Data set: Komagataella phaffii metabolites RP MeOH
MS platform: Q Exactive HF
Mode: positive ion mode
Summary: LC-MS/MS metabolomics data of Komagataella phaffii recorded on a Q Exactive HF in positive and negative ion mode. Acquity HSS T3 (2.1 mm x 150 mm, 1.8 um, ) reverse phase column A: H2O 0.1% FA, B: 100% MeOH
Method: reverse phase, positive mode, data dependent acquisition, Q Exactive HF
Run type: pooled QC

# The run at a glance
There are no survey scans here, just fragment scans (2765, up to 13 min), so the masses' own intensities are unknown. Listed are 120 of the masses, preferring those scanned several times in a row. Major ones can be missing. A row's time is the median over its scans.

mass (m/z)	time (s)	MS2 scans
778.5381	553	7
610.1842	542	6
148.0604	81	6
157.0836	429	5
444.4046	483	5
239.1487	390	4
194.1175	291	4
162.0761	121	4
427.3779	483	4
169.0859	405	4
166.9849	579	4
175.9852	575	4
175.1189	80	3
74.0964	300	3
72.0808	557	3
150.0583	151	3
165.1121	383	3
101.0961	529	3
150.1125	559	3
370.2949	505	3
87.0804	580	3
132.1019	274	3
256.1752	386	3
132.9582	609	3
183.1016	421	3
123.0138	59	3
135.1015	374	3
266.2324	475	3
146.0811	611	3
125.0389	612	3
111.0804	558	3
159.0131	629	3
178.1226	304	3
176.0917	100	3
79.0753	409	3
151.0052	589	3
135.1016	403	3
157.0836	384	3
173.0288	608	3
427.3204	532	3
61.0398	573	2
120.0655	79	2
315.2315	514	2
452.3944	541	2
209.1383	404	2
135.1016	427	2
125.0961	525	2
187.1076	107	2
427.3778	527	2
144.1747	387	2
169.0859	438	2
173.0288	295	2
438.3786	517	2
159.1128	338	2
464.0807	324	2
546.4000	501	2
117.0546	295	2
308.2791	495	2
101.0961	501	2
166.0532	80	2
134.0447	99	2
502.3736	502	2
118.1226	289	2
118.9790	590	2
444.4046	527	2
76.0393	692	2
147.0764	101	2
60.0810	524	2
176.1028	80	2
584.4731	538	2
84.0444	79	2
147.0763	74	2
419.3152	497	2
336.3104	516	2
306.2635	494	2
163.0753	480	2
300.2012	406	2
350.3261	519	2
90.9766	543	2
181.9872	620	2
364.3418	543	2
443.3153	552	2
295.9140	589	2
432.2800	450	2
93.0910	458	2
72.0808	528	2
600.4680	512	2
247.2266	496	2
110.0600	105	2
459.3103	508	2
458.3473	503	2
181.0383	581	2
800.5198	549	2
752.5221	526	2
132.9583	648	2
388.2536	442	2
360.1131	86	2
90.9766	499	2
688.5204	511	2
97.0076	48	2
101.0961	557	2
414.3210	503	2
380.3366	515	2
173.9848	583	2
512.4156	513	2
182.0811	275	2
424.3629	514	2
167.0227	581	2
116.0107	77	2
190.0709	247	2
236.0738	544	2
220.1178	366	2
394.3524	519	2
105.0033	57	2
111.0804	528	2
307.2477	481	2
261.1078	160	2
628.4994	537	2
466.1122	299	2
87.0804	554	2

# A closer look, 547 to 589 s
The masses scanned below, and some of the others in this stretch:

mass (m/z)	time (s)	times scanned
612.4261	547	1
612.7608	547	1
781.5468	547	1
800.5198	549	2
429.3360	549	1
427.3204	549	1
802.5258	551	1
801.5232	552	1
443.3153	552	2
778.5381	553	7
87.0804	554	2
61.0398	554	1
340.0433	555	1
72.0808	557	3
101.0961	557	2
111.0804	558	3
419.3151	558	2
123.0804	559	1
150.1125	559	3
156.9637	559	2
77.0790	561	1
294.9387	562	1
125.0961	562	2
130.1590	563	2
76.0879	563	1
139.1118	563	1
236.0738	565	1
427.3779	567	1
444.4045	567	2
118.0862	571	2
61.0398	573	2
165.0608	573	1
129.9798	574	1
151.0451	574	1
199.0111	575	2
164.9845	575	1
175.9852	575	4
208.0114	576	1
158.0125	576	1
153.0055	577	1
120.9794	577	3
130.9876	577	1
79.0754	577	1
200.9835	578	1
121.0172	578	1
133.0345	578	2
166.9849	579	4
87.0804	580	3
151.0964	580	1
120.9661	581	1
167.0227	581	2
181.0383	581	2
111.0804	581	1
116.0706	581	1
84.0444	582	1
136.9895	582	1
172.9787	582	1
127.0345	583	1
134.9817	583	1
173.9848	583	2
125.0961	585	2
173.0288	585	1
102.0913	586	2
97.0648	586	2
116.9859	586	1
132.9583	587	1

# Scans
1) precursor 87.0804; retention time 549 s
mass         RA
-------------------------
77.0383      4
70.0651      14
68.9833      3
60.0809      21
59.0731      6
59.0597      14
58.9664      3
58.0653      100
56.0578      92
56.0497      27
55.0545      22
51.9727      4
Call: Losses from the precursor: CH4O to 55.0545. Low-mass fragments fit 58.0653 C3H8N+, 56.0497 C3H6N+, 55.0545 C4H7+.

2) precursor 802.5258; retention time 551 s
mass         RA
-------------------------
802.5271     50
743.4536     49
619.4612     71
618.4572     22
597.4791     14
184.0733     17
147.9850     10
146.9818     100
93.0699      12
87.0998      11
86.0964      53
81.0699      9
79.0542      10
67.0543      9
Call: Losses from the precursor: C3H9N to 743.4536. Low-mass fragments fit 93.0699 C7H9+, 86.0964 C5H12N+, 81.0699 C6H9+, 79.0542 C6H7+, 67.0543 C5H7+.

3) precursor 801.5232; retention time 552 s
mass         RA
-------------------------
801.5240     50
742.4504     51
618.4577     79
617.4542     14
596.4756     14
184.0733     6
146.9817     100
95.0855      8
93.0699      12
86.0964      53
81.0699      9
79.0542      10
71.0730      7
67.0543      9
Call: Losses from the precursor: C3H9N to 742.4504. Low-mass fragments fit 93.0699 C7H9+, 86.0964 C5H12N+, 81.0699 C6H9+, 79.0542 C6H7+, 67.0543 C5H7+.

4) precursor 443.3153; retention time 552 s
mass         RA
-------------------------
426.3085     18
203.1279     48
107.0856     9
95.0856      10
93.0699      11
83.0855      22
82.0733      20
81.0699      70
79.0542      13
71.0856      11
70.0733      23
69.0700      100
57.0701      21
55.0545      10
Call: Assigned ions: 81.0699 C6H9+, 69.0700 C5H9+. Best ion formula, uncertain: C28H43O4+. Estimated probability 0.53.

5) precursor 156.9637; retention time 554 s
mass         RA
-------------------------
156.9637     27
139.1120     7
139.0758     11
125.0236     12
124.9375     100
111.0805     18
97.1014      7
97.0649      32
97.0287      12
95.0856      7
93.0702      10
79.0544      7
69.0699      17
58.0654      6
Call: Losses from the precursor: CH4O to 124.9375.

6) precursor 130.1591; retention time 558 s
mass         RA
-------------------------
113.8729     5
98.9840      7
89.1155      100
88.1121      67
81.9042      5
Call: Losses from the precursor: C3H6 to 88.1121. The ion is C8H20N+. Much of the strong signal is not assigned to this ion.

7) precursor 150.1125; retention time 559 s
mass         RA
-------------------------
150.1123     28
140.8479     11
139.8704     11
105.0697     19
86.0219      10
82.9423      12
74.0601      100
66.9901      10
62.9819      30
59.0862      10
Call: Ion C6H16NO3+, likely [M+H]+ of C6H15NO3; structure open. Estimated probability 0.82.

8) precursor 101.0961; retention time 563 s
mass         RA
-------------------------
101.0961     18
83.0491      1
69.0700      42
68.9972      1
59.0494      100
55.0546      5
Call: Losses from the precursor: CH4O to 69.0700, C3H6 to 59.0494. Fragments: 69.0700 C5H9+, 59.0494 C3H7O+, 55.0546 C4H7+. Ion C6H13O+, likely [M+H]+ of C6H12O; structure open. Estimated probability 0.86. Likely class: Organooxygen compounds.

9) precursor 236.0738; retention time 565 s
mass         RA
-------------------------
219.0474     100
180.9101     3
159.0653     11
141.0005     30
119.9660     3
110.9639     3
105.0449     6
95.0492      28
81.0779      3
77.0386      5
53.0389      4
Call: Losses from the precursor: NH3 to 219.0474. Assigned product ions: 219.0474 C12H11O2S+, 141.0005 C6H5O2S+, 95.0492 C6H7O+, 77.0386 C6H5+. [M+NH4]+ of C12H10O2S, probably Diphenylsulfone, O=S(=O)(c1ccccc1)c1ccccc1. Estimated probability 0.73. Likely class: Benzene and substituted derivatives.
Structure candidates for C12H10O2S [M+NH4]+, most likely first: Diphenylsulfone, O=S(=O)(c1ccccc1)c1ccccc1, p=0.73 | none of these, p=0.27

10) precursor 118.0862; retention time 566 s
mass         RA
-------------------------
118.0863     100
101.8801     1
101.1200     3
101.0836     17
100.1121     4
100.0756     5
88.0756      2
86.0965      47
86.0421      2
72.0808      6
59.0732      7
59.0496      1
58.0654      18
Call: Losses from the precursor: H2O to 100.0756, CH2O2 to 72.0808, C2H4O2 to 58.0654. Fragments: 100.0756 C5H10NO+, 72.0808 C4H10N+, 58.0654 C3H8N+. The ion is C5H12NO2+. Estimated probability 1.00.

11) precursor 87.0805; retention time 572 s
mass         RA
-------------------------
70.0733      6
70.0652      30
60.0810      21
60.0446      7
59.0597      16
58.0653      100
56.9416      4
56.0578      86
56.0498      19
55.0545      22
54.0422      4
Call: Losses from the precursor: CH4O to 55.0545. Low-mass fragments fit 58.0653 C3H8N+, 56.0498 C3H6N+, 55.0545 C4H7+.

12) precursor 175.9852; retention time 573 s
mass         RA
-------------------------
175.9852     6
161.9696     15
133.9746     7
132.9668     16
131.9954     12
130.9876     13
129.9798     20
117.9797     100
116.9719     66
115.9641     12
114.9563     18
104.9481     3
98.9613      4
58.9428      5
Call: Reads as inorganic or metal-containing ion. Estimated probability 0.80.

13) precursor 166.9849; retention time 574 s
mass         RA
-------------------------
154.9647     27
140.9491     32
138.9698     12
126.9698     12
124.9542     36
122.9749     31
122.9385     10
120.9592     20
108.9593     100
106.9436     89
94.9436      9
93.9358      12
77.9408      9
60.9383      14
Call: Reads as inorganic or metal-containing ion. Estimated probability 0.80.

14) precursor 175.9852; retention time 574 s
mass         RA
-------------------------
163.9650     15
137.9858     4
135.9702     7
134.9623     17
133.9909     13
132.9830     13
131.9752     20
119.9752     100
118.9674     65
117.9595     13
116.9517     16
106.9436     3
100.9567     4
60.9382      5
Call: Reads as inorganic or metal-containing ion. Estimated probability 0.80.

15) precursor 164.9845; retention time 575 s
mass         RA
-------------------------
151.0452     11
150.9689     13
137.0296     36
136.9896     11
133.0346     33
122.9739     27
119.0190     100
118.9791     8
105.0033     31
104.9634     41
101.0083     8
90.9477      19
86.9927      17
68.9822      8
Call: Reads as inorganic or metal-containing ion. A better scan would help confirm this. Estimated probability 0.78.

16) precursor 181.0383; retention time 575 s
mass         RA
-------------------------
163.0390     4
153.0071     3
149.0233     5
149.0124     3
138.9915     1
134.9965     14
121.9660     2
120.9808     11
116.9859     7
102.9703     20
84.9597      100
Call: Reads as inorganic or metal-containing ion. Estimated probability 0.80.

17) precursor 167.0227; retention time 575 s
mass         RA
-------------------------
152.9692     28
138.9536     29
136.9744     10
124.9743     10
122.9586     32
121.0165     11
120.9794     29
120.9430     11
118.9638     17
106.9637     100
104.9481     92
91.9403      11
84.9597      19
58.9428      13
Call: Reads as inorganic or metal-containing ion. Estimated probability 0.80.

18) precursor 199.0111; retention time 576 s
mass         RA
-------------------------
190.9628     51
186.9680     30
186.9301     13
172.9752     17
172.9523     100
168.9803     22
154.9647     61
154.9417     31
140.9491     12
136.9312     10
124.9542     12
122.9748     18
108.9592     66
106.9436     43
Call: Reads as inorganic or metal-containing ion. Estimated probability 0.65.

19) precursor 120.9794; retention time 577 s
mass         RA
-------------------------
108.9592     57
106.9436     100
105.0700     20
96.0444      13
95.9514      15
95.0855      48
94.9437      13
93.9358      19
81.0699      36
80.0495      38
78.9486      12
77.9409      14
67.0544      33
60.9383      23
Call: Reads as inorganic or metal-containing ion. A better scan would help confirm this. Estimated probability 0.78.

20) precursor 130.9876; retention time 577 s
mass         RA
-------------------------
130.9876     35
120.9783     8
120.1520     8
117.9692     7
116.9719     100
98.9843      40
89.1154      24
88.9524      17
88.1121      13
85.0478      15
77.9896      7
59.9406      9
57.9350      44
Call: Reads as inorganic or metal-containing ion. Estimated probability 0.65.

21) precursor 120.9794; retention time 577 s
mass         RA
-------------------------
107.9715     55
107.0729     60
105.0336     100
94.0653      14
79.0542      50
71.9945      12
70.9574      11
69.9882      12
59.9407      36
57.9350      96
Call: Reads as inorganic or metal-containing ion. A better scan would help confirm this. Estimated probability 0.78.

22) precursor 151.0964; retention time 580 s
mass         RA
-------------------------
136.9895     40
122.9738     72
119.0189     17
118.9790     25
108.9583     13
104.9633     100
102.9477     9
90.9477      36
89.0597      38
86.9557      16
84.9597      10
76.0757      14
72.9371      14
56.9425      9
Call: Ion C6H15O4+, likely [M+H]+ of C6H14O4; structure open. Much of the strong signal is not assigned to this ion.

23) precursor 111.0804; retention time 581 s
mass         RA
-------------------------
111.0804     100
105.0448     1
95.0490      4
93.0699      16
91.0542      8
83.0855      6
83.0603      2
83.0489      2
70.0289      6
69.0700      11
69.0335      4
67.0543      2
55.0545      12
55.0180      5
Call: Losses from the precursor: H2O to 93.0699, CO to 83.0855, C2H2O to 69.0700, C4H8 to 55.0180. Ion C7H11O+, likely [M+H]+ of C7H10O; structure open. Estimated probability 0.85.

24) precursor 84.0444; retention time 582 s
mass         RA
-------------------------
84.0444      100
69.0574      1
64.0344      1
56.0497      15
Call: Losses from the precursor: CO to 56.0497. Ion C4H6NO+, likely [M+H]+ of C4H5NO; structure open. Estimated probability 0.90.
Structure candidates for C4H5NO [M+H]+, most likely first: 3-methylideneazetidin-2-one, C=C1CNC1=O, p=0.06 | allyl isocyanate, C=CCN=C=O, p=0.04 | 3-ethenylaziridin-2-one, C=CC1NC1=O, p=0.03 | none of these, p=0.87

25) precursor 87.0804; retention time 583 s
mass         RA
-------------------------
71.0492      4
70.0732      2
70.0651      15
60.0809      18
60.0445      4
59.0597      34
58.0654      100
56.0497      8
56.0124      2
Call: Low-mass fragments fit 58.0654 C3H8N+, 56.0497 C3H6N+.

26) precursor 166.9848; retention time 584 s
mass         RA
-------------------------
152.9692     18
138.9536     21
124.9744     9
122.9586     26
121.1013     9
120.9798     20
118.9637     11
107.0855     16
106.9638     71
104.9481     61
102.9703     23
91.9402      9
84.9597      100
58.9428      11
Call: Reads as inorganic or metal-containing ion. Estimated probability 0.80.

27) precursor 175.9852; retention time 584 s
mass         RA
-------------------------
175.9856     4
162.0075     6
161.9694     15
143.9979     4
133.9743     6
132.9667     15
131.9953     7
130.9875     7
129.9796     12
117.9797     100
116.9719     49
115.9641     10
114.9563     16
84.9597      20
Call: Reads as inorganic or metal-containing ion. Estimated probability 0.80.

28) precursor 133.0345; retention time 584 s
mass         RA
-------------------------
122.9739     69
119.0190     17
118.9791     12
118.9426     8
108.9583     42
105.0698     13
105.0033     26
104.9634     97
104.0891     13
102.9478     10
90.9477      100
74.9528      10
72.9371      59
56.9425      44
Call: Likely magnesium adduct ion: MgC3H9O4+. A better scan would help confirm this. Estimated probability 0.95.

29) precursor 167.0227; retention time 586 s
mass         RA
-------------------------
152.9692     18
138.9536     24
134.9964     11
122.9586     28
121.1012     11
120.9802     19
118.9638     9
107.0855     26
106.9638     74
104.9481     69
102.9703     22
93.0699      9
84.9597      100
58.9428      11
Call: Reads as inorganic or metal-containing ion. Estimated probability 0.80.

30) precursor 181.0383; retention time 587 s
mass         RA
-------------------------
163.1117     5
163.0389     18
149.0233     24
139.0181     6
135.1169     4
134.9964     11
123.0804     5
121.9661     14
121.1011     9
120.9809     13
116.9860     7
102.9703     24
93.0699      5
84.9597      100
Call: Likely calcium adduct ion: CaC4H13O5+. Estimated probability 0.87.

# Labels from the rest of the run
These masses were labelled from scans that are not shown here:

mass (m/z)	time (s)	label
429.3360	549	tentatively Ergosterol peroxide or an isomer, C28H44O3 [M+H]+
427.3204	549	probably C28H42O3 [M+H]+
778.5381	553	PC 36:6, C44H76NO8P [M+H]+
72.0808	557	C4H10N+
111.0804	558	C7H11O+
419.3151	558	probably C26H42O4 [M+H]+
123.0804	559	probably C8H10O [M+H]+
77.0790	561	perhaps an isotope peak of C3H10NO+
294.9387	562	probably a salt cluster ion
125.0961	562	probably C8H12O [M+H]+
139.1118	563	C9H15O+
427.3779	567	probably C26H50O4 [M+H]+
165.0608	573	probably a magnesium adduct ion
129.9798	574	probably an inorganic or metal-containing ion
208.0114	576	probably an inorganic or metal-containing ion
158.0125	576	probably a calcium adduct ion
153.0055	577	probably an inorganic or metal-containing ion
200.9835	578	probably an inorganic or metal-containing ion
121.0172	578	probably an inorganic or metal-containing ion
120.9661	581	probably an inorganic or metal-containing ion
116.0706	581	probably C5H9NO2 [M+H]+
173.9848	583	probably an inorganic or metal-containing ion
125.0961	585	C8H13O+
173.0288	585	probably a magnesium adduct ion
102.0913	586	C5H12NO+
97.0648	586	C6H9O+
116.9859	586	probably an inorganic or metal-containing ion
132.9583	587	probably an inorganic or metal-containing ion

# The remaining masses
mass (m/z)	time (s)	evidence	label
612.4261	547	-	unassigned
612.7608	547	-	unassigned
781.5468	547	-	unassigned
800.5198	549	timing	probably [M+Na]+ of the molecule that gives 778.5381 (PC 36:6)
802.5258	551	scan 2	unassigned
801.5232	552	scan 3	unassigned
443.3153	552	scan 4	tentatively C28H43O4+
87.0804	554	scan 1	unassigned
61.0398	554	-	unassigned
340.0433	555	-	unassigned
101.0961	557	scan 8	probably C6H12O [M+H]+
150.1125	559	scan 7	probably C6H15NO3 [M+H]+
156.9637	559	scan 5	unassigned
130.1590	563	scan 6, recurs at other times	probably C8H20N+ (the spectrum may be mixed) (perhaps background, or a peak's tail)
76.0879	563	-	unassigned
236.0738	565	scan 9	likely Diphenylsulfone, C12H10O2S [M+NH4]+, usually a lab contaminant
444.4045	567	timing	probably [M+NH4]+ of the molecule that gives 427.3779 (C26H50O4)
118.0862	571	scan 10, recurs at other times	C5H12NO2+ (perhaps background, or a peak's tail)
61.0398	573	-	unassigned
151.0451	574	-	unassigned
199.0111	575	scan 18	probably an inorganic or metal-containing ion
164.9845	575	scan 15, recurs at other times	probably an inorganic or metal-containing ion (perhaps background, or a peak's tail)
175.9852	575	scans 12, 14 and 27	probably an inorganic or metal-containing ion
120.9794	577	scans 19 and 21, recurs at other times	probably an inorganic or metal-containing ion (perhaps background, or a peak's tail)
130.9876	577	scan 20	probably an inorganic or metal-containing ion
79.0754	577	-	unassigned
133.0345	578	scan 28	probably a magnesium adduct ion
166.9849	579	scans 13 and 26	probably an inorganic or metal-containing ion
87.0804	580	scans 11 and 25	unassigned
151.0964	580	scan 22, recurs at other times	probably C6H14O4 [M+H]+ (the spectrum may be mixed) (perhaps background, or a peak's tail)
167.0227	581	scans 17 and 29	probably an inorganic or metal-containing ion
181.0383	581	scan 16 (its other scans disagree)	probably an inorganic or metal-containing ion
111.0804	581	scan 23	probably C7H10O [M+H]+
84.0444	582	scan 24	probably C4H5NO [M+H]+
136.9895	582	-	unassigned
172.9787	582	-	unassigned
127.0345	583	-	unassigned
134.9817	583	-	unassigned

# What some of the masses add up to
- At 553 s, 2 masses probably come from one molecule, PC 36:6 (C44H76NO8P): 778.5381 [M+H]+ and 800.5198 [M+Na]+.
- At 567 s, 2 masses probably come from one molecule, C26H50O4: 427.3779 [M+H]+ and 444.4045 [M+NH4]+.